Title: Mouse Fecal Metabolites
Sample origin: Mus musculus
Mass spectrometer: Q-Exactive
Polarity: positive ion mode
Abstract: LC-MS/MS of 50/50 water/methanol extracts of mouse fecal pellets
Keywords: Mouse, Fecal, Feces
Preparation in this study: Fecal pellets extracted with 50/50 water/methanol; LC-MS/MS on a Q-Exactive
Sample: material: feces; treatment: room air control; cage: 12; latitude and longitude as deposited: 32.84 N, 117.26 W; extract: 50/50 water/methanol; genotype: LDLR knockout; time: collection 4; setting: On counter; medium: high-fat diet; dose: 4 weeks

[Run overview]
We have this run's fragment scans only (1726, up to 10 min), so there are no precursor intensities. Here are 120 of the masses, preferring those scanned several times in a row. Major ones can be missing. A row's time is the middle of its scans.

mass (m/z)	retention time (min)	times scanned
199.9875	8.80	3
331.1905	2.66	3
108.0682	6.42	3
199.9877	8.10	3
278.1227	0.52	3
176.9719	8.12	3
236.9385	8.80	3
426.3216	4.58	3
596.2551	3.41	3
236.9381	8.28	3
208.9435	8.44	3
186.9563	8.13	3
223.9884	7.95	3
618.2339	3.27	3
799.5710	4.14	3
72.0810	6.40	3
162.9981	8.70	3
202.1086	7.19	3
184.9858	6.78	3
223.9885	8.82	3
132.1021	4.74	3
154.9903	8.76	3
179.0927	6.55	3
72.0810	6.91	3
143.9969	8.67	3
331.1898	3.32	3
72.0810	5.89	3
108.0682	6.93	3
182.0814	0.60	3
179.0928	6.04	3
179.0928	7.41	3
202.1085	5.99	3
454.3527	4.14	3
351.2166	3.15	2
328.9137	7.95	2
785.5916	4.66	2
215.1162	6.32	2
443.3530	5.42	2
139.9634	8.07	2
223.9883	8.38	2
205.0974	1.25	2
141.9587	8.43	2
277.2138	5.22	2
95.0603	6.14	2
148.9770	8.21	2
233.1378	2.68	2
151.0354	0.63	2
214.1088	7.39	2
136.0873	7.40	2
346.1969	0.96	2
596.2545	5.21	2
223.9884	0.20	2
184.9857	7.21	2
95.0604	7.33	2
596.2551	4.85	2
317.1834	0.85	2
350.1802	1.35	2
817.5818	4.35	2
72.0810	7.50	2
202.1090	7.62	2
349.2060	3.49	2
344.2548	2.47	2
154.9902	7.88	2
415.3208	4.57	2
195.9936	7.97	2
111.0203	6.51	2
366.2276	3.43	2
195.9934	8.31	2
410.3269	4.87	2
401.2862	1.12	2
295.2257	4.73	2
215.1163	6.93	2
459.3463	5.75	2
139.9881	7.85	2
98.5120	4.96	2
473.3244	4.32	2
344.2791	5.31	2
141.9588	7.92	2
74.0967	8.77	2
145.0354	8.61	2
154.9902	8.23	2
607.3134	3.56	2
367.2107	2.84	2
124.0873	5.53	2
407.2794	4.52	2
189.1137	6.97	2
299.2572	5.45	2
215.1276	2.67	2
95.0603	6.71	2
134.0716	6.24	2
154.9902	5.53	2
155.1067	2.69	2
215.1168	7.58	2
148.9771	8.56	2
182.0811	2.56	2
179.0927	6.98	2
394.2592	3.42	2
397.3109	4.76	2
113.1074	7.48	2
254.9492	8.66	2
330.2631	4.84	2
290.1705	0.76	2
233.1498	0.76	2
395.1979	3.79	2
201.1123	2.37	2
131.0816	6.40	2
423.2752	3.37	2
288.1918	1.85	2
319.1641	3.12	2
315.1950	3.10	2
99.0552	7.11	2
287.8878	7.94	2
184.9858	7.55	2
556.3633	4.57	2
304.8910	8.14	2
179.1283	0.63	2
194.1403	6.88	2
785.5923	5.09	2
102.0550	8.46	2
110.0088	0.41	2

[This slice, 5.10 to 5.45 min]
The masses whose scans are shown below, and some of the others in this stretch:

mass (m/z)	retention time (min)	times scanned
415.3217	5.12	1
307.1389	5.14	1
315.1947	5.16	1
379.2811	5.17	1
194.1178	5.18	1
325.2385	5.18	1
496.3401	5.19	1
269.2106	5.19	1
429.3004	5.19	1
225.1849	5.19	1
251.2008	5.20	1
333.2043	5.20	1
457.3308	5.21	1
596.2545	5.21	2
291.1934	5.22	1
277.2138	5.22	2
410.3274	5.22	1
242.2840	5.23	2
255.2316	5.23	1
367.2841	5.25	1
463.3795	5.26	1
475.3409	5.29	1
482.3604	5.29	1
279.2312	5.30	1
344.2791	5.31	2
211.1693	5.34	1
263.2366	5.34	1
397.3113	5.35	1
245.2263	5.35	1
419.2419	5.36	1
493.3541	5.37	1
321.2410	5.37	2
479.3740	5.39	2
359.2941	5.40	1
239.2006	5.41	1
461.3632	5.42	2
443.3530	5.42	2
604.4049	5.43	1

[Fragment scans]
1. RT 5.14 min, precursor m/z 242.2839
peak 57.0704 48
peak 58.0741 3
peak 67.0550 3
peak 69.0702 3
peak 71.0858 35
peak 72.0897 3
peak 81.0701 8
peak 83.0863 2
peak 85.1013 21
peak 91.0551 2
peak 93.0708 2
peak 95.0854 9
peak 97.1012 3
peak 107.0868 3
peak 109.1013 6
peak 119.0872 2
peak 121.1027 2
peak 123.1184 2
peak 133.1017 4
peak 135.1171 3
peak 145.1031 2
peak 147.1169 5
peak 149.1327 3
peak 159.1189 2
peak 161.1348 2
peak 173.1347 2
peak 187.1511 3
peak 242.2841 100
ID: Composition C16H36N+; not identified further. Confidence 1.00. Likely class: Organonitrogen compounds.
Peak formulas, by exact mass: m/z 57.0704 C4H9+ (loss of C12H27N) | m/z 69.0702 C5H9+ | m/z 71.0858 C5H11+ (loss of C11H25N) | m/z 83.0863 C6H11+ | m/z 85.1013 C6H13+ (loss of C10H23N) | m/z 97.1012 C7H13+ | m/z 242.2841 precursor

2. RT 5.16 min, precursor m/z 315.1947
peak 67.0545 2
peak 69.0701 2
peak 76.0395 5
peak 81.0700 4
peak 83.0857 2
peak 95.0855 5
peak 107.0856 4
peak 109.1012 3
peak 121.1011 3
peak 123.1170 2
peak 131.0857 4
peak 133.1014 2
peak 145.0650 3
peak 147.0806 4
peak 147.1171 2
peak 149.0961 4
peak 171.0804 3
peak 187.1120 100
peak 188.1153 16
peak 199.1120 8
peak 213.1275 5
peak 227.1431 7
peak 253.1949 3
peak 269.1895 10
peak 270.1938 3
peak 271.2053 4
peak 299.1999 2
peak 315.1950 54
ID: Level 3: C20H26O3 | [M+H]+ | 1,4a-dimethyl-9-oxo-7-propan-2-yl-3,4,10,10a-tetrahydro-2H-phenanthrene-1-carboxylic acid or isomer | CC(C)c1ccc2c(c1)C(=O)CC1C(C)(C(=O)O)CCCC21C. Class: Lipids and lipid-like molecules / Prenol lipids.
Peak formulas, by exact mass: m/z 107.0856 C8H11+ | m/z 131.0857 C10H11+ (loss of C10H16O3) | m/z 145.0650 C10H9O+ (loss of C10H18O2) | m/z 147.0806 C10H11O+ (loss of C10H16O2) | m/z 147.1171 C11H15+ (loss of C9H12O3) | m/z 171.0804 C12H11O+ (loss of C8H16O2) | m/z 187.1120 C13H15O+ (loss of C7H12O2) | m/z 199.1120 C14H15O+ (loss of C6H12O2) | m/z 213.1275 C15H17O+ (loss of C5H10O2) | m/z 227.1431 C16H19O+ (loss of C4H8O2) | m/z 253.1949 C19H25+ (loss of CH2O3) | m/z 269.1895 C19H25O+ (loss of CH2O2) | m/z 271.2053 C19H27O+ (loss of CO2) | m/z 315.1950 precursor

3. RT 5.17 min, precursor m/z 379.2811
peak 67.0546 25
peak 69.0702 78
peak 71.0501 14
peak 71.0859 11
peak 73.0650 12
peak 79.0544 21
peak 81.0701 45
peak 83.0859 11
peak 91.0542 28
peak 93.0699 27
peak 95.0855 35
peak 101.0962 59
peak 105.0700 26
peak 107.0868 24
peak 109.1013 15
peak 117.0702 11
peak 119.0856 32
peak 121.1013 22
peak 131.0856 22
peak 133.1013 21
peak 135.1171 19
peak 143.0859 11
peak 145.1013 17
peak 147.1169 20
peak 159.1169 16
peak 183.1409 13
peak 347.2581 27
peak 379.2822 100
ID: Composition C23H39O4+; not identified further. Confidence 1.00.
Peak formulas, by exact mass: m/z 67.0546 C5H7+ | m/z 69.0702 C5H9+ | m/z 71.0501 C4H7O+ | m/z 71.0859 C5H11+ | m/z 73.0650 C4H9O+ | m/z 79.0544 C6H7+ | m/z 81.0701 C6H9+ | m/z 83.0859 C6H11+ | m/z 91.0542 C7H7+ | m/z 93.0699 C7H9+ | m/z 95.0855 C7H11+ | m/z 101.0962 C6H13O+ | m/z 105.0700 C8H9+ | m/z 109.1013 C8H13+ | m/z 117.0702 C9H9+ | m/z 119.0856 C9H11+ | m/z 131.0856 C10H11+ | m/z 133.1013 C10H13+ | m/z 135.1171 C10H15+ | m/z 143.0859 C11H11+ | m/z 145.1013 C11H13+ | m/z 147.1169 C11H15+ | m/z 159.1169 C12H15+ | m/z 347.2581 C22H35O3+ (loss of CH4O) | m/z 379.2822 precursor

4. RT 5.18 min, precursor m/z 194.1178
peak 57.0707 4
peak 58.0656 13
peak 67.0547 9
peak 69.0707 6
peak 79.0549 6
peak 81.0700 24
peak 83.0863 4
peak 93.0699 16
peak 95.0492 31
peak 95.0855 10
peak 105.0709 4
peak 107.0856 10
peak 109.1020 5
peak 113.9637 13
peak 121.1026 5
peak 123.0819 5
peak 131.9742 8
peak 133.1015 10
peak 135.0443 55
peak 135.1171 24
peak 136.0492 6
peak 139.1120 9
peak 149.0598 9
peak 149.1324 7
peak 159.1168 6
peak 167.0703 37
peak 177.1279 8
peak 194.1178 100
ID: Composition C11H16NO2+; not identified further. Confidence 0.94.
Peak formulas, by exact mass: m/z 57.0707 C4H9+ (loss of C7H7NO2) | m/z 58.0656 C3H8N+ (loss of C8H8O2) | m/z 67.0547 C5H7+ (loss of C6H9NO2) | m/z 69.0707 C5H9+ (loss of C6H7NO2) | m/z 79.0549 C6H7+ (loss of C5H9NO2) | m/z 81.0700 C6H9+ (loss of C5H7NO2) | m/z 83.0863 C6H11+ (loss of C5H5NO2) | m/z 93.0699 C7H9+ (loss of C4H7NO2) | m/z 95.0492 C6H7O+ (loss of C5H9NO) | m/z 95.0855 C7H11+ (loss of C4H5NO2) | m/z 105.0709 C8H9+ (loss of C3H7NO2) | m/z 107.0856 C8H11+ (loss of C3H5NO2) | m/z 109.1020 C8H13+ (loss of C3H3NO2) | m/z 133.1015 C10H13+ (loss of CH3NO2) | m/z 135.0443 C8H7O2+ (loss of C3H9N) | m/z 135.1171 C10H15+ (loss of CHNO2) | m/z 139.1120 C9H15O+ (loss of C2HNO) | m/z 149.0598 C9H9O2+ (loss of C2H7N) | m/z 194.1178 precursor

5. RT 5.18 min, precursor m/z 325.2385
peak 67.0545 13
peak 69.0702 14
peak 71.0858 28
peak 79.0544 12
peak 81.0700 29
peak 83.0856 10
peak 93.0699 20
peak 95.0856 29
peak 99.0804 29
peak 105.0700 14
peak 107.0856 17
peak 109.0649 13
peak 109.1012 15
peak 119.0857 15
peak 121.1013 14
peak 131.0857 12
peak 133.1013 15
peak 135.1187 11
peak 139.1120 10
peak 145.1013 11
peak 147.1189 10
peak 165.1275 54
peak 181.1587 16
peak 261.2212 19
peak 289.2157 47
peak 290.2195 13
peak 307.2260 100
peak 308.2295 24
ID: Level 3: related to FA 18:2;O, with +CO (+27.9949 Da). (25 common, 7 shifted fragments) Formula C19H32O4, [M+H]+. The formula is firmer than the structure.
Peak formulas, by exact mass: m/z 79.0544 C6H7+ | m/z 81.0700 C6H9+ | m/z 83.0856 C6H11+ | m/z 93.0699 C7H9+ | m/z 95.0856 C7H11+ | m/z 99.0804 C6H11O+ | m/z 105.0700 C8H9+ | m/z 107.0856 C8H11+ | m/z 109.0649 C7H9O+ | m/z 109.1012 C8H13+ | m/z 119.0857 C9H11+ | m/z 131.0857 C10H11+ | m/z 133.1013 C10H13+ (loss of C9H20O4) | m/z 139.1120 C9H15O+ (loss of C10H18O3) | m/z 145.1013 C11H13+ | m/z 165.1275 C11H17O+ (loss of C8H16O3) | m/z 181.1587 C12H21O+ (loss of C7H12O3) | m/z 261.2212 C18H29O+ (loss of CH2O2 + H2O) | m/z 289.2157 C19H29O2+ (loss of 2 H2O) | m/z 307.2260 C19H31O3+ (loss of H2O)

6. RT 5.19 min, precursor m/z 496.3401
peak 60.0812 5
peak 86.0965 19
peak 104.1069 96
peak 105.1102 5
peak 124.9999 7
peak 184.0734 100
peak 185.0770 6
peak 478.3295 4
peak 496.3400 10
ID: Level 3: LPC 16:0 | C24H50NO7P | [M+H]+.
Peak formulas, by exact mass: m/z 60.0812 C3H10N+ | m/z 86.0965 C5H12N+ | m/z 104.1069 C5H14NO+ | m/z 124.9999 C2H6O4P+ | m/z 184.0734 C5H15NO4P+ | m/z 496.3400 precursor

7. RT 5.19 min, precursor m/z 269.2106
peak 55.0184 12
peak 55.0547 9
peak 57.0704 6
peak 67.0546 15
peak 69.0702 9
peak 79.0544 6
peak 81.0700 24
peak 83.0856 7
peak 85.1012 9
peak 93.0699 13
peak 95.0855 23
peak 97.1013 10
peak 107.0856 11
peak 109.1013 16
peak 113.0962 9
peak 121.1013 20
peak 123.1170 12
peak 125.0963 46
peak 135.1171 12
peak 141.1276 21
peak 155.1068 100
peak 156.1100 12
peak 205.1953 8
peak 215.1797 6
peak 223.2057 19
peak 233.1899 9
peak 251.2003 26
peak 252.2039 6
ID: Tentatively the lipid FA 16:2;O (C16H28O3, [M+H]+). Confidence 0.54.
Peak formulas, by exact mass: m/z 55.0184 C3H3O+ | m/z 55.0547 C4H7+ | m/z 57.0704 C4H9+ | m/z 67.0546 C5H7+ | m/z 69.0702 C5H9+ | m/z 79.0544 C6H7+ (loss of C10H22O3) | m/z 81.0700 C6H9+ (loss of C10H20O3) | m/z 83.0856 C6H11+ (loss of C10H18O3) | m/z 85.1012 C6H13+ (loss of C10H16O3) | m/z 93.0699 C7H9+ (loss of C9H20O3) | m/z 95.0855 C7H11+ (loss of C9H18O3) | m/z 97.1013 C7H13+ (loss of C9H16O3) | m/z 107.0856 C8H11+ (loss of C8H18O3) | m/z 109.1013 C8H13+ (loss of C8H16O3) | m/z 113.0962 C7H13O+ (loss of C9H16O2) | m/z 123.1170 C9H15+ (loss of C7H14O3) | m/z 125.0963 C8H13O+ (loss of C8H16O2) | m/z 135.1171 C10H15+ (loss of C6H14O3) | m/z 141.1276 C9H17O+ (loss of C7H12O2) | m/z 155.1068 C9H15O2+ (loss of C7H14O) | m/z 205.1953 C15H25+ (loss of CH2O2 + H2O) | m/z 215.1797 C16H23+ (loss of 3 H2O) | m/z 223.2057 C15H27O+ (loss of CH2O2) | m/z 233.1899 C16H25O+ (loss of 2 H2O) | m/z 251.2003 C16H27O2+ (loss of H2O)

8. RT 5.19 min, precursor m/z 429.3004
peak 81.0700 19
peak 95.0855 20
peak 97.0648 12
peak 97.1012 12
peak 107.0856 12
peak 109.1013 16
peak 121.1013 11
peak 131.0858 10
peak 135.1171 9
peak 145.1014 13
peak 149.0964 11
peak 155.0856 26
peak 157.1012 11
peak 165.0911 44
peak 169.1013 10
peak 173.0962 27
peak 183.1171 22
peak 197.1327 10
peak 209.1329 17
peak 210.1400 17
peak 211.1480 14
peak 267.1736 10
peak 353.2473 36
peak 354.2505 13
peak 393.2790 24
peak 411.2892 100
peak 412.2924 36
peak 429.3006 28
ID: Composition C27H41O4+; not identified further. Confidence 1.00. Likely class: Steroids and steroid derivatives.
Peak formulas, by exact mass: m/z 81.0700 C6H9+ | m/z 95.0855 C7H11+ | m/z 97.0648 C6H9O+ | m/z 97.1012 C7H13+ | m/z 107.0856 C8H11+ | m/z 109.1013 C8H13+ | m/z 131.0858 C10H11+ | m/z 135.1171 C10H15+ | m/z 145.1014 C11H13+ | m/z 149.0964 C10H13O+ | m/z 155.0856 C12H11+ | m/z 157.1012 C12H13+ | m/z 165.0911 C10H13O2+ | m/z 169.1013 C13H13+ | m/z 173.0962 C12H13O+ | m/z 183.1171 C14H15+ | m/z 197.1327 C15H17+ | m/z 209.1329 C16H17+ | m/z 210.1400 C16H18+• | m/z 211.1480 C16H19+ | m/z 267.1736 C19H23O+ (loss of C8H18O3) | m/z 353.2473 C24H33O2+ (loss of C3H8O2) | m/z 393.2790 C27H37O2+ (loss of 2 H2O) | m/z 411.2892 C27H39O3+ (loss of H2O) | m/z 429.3006 precursor

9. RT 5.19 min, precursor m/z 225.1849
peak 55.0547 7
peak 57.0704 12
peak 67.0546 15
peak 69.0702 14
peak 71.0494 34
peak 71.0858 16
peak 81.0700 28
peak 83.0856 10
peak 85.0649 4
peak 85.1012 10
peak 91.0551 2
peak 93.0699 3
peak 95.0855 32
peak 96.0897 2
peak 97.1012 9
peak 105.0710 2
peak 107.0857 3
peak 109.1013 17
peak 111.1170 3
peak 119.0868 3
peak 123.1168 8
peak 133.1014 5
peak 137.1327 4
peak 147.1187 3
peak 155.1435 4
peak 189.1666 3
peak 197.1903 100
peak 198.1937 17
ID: Composition C14H25O2+; not identified further. Confidence 1.00. Likely class: Fatty Acyls.
Peak formulas, by exact mass: m/z 55.0547 C4H7+ (loss of C10H18O2) | m/z 57.0704 C4H9+ (loss of C10H16O2) | m/z 67.0546 C5H7+ (loss of C9H18O2) | m/z 69.0702 C5H9+ (loss of C9H16O2) | m/z 71.0494 C4H7O+ (loss of C10H18O) | m/z 71.0858 C5H11+ (loss of C9H14O2) | m/z 81.0700 C6H9+ (loss of C8H16O2) | m/z 83.0856 C6H11+ (loss of C8H14O2) | m/z 85.0649 C5H9O+ (loss of C9H16O) | m/z 85.1012 C6H13+ (loss of C8H12O2) | m/z 95.0855 C7H11+ (loss of C7H14O2) | m/z 97.1012 C7H13+ (loss of C7H12O2) | m/z 109.1013 C8H13+ (loss of C6H12O2) | m/z 123.1168 C9H15+ (loss of C5H10O2) | m/z 155.1435 C10H19O+ (loss of C4H6O) | m/z 197.1903 C13H25O+ (loss of CO)

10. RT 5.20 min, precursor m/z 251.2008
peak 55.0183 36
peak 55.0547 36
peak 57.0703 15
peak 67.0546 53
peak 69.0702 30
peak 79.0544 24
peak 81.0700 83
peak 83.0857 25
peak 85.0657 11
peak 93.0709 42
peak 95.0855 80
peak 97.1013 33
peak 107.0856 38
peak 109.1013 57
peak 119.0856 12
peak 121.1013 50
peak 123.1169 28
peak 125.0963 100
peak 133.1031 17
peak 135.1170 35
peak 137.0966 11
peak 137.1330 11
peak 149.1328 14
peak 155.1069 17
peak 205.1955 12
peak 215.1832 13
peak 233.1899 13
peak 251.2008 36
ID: Comes out with scan 7, and the two masses fit one molecule, C16H28O3, as [M+H]+ there and [M+H-H2O]+ here. The ion is then C16H27O2+.
Peak formulas, by exact mass: m/z 55.0183 C3H3O+ (loss of C13H24O) | m/z 55.0547 C4H7+ (loss of C12H20O2) | m/z 57.0703 C4H9+ (loss of C12H18O2) | m/z 67.0546 C5H7+ (loss of C11H20O2) | m/z 69.0702 C5H9+ (loss of C11H18O2) | m/z 79.0544 C6H7+ (loss of C10H20O2) | m/z 81.0700 C6H9+ (loss of C10H18O2) | m/z 83.0857 C6H11+ (loss of C10H16O2) | m/z 85.0657 C5H9O+ (loss of C11H18O) | m/z 93.0709 C7H9+ (loss of C9H18O2) | m/z 95.0855 C7H11+ (loss of C9H16O2) | m/z 97.1013 C7H13+ (loss of C9H14O2) | m/z 107.0856 C8H11+ (loss of C8H16O2) | m/z 109.1013 C8H13+ (loss of C8H14O2) | m/z 119.0856 C9H11+ (loss of C7H16O2) | m/z 123.1169 C9H15+ (loss of C7H12O2) | m/z 125.0963 C8H13O+ (loss of C8H14O) | m/z 135.1170 C10H15+ (loss of C6H12O2) | m/z 137.0966 C9H13O+ (loss of C7H14O) | m/z 137.1330 C10H17+ (loss of C6H10O2) | m/z 149.1328 C11H17+ (loss of C5H10O2) | m/z 155.1069 C9H15O2+ (loss of C7H12) | m/z 205.1955 C15H25+ (loss of CH2O2) | m/z 233.1899 C16H25O+ (loss of H2O) | m/z 251.2008 precursor

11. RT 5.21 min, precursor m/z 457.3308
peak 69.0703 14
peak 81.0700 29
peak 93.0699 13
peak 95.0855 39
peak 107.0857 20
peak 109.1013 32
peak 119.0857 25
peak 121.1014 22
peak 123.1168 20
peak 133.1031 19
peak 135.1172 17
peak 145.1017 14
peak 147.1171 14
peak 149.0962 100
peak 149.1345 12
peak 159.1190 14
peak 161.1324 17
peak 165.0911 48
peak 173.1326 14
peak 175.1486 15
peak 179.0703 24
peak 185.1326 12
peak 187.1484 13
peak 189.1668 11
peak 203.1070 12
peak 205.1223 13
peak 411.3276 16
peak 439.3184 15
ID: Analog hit: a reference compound | CC1(C(=O)O)CCC2(C)CCC3(C)C(=C2C1)CC(=O)C1C2(C)CCC(=O)C(C)(C)C2CCC13C | [M+H]+ | delta -12.0000 | -C. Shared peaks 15, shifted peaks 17. Ion C29H45O4+, neutral C29H44O4. Treat the relationship as a lead only.
Peak formulas, by exact mass: m/z 69.0703 C5H9+ | m/z 81.0700 C6H9+ | m/z 93.0699 C7H9+ | m/z 95.0855 C7H11+ | m/z 107.0857 C8H11+ | m/z 109.1013 C8H13+ | m/z 119.0857 C9H11+ | m/z 123.1168 C9H15+ | m/z 135.1172 C10H15+ | m/z 145.1017 C11H13+ | m/z 147.1171 C11H15+ | m/z 149.0962 C10H13O+ | m/z 161.1324 C12H17+ | m/z 173.1326 C13H17+ | m/z 175.1486 C13H19+ | m/z 185.1326 C14H17+ | m/z 187.1484 C14H19+ | m/z 411.3276 C28H43O2+ (loss of CH2O2) | m/z 439.3184 C29H43O3+ (loss of H2O)

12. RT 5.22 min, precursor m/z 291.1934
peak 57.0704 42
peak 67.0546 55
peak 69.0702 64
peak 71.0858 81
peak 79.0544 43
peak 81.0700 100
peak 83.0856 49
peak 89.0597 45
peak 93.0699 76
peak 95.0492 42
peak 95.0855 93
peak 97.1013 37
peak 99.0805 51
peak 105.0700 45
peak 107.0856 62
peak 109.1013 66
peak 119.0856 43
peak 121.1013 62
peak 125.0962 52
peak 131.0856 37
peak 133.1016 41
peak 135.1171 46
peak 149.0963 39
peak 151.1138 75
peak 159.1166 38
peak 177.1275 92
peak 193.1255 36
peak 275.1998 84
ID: Appears at about the same time as scan 7, and together they fit one molecule, C16H28O3, as [M+H]+ there and [M+Na]+ here. From this scan alone: Level 3: related to FA 18:3;O, with -H4 (-4.0313 Da). 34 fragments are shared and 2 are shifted. Ion C18H27O3+, neutral C18H26O3. Most simply four fewer hydrogens (two more double bonds or rings), position undetermined. The scaffold is a hypothesis.
Peak formulas, by exact mass: m/z 57.0704 C4H9+ | m/z 67.0546 C5H7+ | m/z 69.0702 C5H9+ | m/z 71.0858 C5H11+ | m/z 79.0544 C6H7+ | m/z 81.0700 C6H9+ | m/z 83.0856 C6H11+ | m/z 93.0699 C7H9+ (loss of C11H18O3) | m/z 95.0492 C6H7O+ (loss of C12H20O2) | m/z 95.0855 C7H11+ (loss of C11H16O3) | m/z 97.1013 C7H13+ (loss of C11H14O3) | m/z 99.0805 C6H11O+ (loss of C12H16O2) | m/z 105.0700 C8H9+ (loss of C10H18O3) | m/z 107.0856 C8H11+ (loss of C10H16O3) | m/z 109.1013 C8H13+ (loss of C10H14O3) | m/z 119.0856 C9H11+ (loss of C9H16O3) | m/z 125.0962 C8H13O+ (loss of C10H14O2) | m/z 131.0856 C10H11+ (loss of C8H16O3) | m/z 133.1016 C10H13+ (loss of C8H14O3) | m/z 135.1171 C10H15+ (loss of C8H12O3) | m/z 149.0963 C10H13O+ (loss of C8H14O2) | m/z 159.1166 C12H15+ (loss of C6H12O3)

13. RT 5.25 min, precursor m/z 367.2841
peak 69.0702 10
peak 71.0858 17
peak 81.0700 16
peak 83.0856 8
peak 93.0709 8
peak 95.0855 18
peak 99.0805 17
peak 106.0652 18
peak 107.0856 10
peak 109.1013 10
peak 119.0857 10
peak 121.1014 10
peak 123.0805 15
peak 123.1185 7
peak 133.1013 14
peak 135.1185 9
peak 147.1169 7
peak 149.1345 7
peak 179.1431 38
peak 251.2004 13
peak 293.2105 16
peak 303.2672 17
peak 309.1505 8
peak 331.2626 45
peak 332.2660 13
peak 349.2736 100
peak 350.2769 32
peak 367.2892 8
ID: C22H39O4+; most likely C22H38O4 as [M+H]+. No structure assigned. Confidence 0.91.
Peak formulas, by exact mass: m/z 69.0702 C5H9+ | m/z 71.0858 C5H11+ | m/z 81.0700 C6H9+ | m/z 83.0856 C6H11+ | m/z 93.0709 C7H9+ | m/z 95.0855 C7H11+ | m/z 99.0805 C6H11O+ | m/z 107.0856 C8H11+ | m/z 109.1013 C8H13+ | m/z 119.0857 C9H11+ | m/z 123.0805 C8H11O+ | m/z 133.1013 C10H13+ | m/z 147.1169 C11H15+ | m/z 179.1431 C12H19O+ (loss of C10H20O3) | m/z 251.2004 C16H27O2+ (loss of C6H12O2) | m/z 293.2105 C18H29O3+ (loss of C4H10O) | m/z 303.2672 C21H35O+ (loss of CH2O2 + H2O) | m/z 331.2626 C22H35O2+ (loss of 2 H2O) | m/z 349.2736 C22H37O3+ (loss of H2O)

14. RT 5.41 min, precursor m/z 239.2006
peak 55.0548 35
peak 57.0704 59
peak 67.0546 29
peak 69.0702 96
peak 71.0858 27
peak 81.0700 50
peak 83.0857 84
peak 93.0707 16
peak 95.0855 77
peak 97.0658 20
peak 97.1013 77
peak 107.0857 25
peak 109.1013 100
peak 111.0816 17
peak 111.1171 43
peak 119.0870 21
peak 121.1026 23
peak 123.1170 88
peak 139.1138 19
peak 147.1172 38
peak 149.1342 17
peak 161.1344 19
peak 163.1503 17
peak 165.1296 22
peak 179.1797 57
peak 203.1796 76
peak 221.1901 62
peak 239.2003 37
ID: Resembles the [M+H-H2O]+ spectrum of 16-hydroxypalmitic acid (O=C(O)CCCCCCCCCCCCCCCO, m/z 255.2319); the precursor differs by -CH4. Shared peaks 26, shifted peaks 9. Ion formula C15H27O2+. The link is tentative.
Peak formulas, by exact mass: m/z 55.0548 C4H7+ (loss of C11H20O2) | m/z 57.0704 C4H9+ (loss of C11H18O2) | m/z 67.0546 C5H7+ (loss of C10H20O2) | m/z 69.0702 C5H9+ (loss of C10H18O2) | m/z 71.0858 C5H11+ (loss of C10H16O2) | m/z 81.0700 C6H9+ (loss of C9H18O2) | m/z 83.0857 C6H11+ (loss of C9H16O2) | m/z 93.0707 C7H9+ (loss of C8H18O2) | m/z 95.0855 C7H11+ (loss of C8H16O2) | m/z 97.0658 C6H9O+ (loss of C9H18O) | m/z 97.1013 C7H13+ (loss of C8H14O2) | m/z 107.0857 C8H11+ (loss of C7H16O2) | m/z 109.1013 C8H13+ (loss of C7H14O2) | m/z 111.1171 C8H15+ (loss of C7H12O2) | m/z 123.1170 C9H15+ (loss of C6H12O2) | m/z 179.1797 C13H23+ (loss of C2H4O2) | m/z 203.1796 C15H23+ (loss of 2 H2O) | m/z 221.1901 C15H25O+ (loss of H2O) | m/z 239.2003 precursor

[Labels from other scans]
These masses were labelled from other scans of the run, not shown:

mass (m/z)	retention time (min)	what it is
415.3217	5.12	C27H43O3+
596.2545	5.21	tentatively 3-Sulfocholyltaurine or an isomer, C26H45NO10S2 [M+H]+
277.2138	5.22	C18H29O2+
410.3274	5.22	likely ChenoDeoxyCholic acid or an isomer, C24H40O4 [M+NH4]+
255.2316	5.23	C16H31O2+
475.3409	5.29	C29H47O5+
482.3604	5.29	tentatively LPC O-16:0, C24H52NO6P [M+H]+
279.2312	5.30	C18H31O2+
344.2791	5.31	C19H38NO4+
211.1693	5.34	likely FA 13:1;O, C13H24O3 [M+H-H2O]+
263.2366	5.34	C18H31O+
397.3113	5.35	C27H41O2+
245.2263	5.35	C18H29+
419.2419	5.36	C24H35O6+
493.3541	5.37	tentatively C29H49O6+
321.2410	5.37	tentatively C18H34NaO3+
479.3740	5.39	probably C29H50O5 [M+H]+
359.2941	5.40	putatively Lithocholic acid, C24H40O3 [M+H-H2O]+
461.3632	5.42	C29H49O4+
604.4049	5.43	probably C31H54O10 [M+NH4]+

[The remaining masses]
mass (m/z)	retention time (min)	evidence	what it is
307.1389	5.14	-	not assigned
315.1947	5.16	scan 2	tentatively 1,4a-dimethyl-9-oxo-7-propan-2-yl-3,4,10,10a-tetrahydro-2H-phenanthrene-1-carboxylic acid or an isomer, C20H26O3 [M+H]+
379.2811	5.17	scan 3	C23H39O4+
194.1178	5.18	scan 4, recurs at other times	C11H16NO2+ (perhaps background, or a peak's tail)
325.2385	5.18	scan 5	probably C19H32O4 [M+H]+
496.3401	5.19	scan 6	LPC 16:0, C24H50NO7P [M+H]+
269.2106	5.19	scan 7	tentatively FA 16:2;O, C16H28O3 [M+H]+
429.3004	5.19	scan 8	C27H41O4+
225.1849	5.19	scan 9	C14H25O2+
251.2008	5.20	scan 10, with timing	probably [M+H-H2O]+ of the molecule that gives 269.2106 (tentatively FA 16:2;O)
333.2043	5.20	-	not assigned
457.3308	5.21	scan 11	probably C29H44O4 [M+H]+
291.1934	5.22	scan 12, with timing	C18H27O3+, though it may just be [M+Na]+ of the molecule that gives 269.2106 (tentatively FA 16:2;O)
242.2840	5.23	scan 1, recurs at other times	C16H36N+ (perhaps background, or a peak's tail)
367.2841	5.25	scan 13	probably C22H38O4 [M+H]+
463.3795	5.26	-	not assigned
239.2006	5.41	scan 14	C15H27O2+
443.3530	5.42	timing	probably [M+H-2H2O]+ of the molecule that gives 479.3740 (C29H50O5)

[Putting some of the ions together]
- At 5.19 min, 2 masses probably come from one molecule, tentatively FA 16:2;O (C16H28O3): 269.2106 [M+H]+ and 251.2008 [M+H-H2O]+.
- At 5.39 min, 2 masses probably come from one molecule, C29H50O5: 479.3740 [M+H]+ and 443.3530 [M+H-2H2O]+.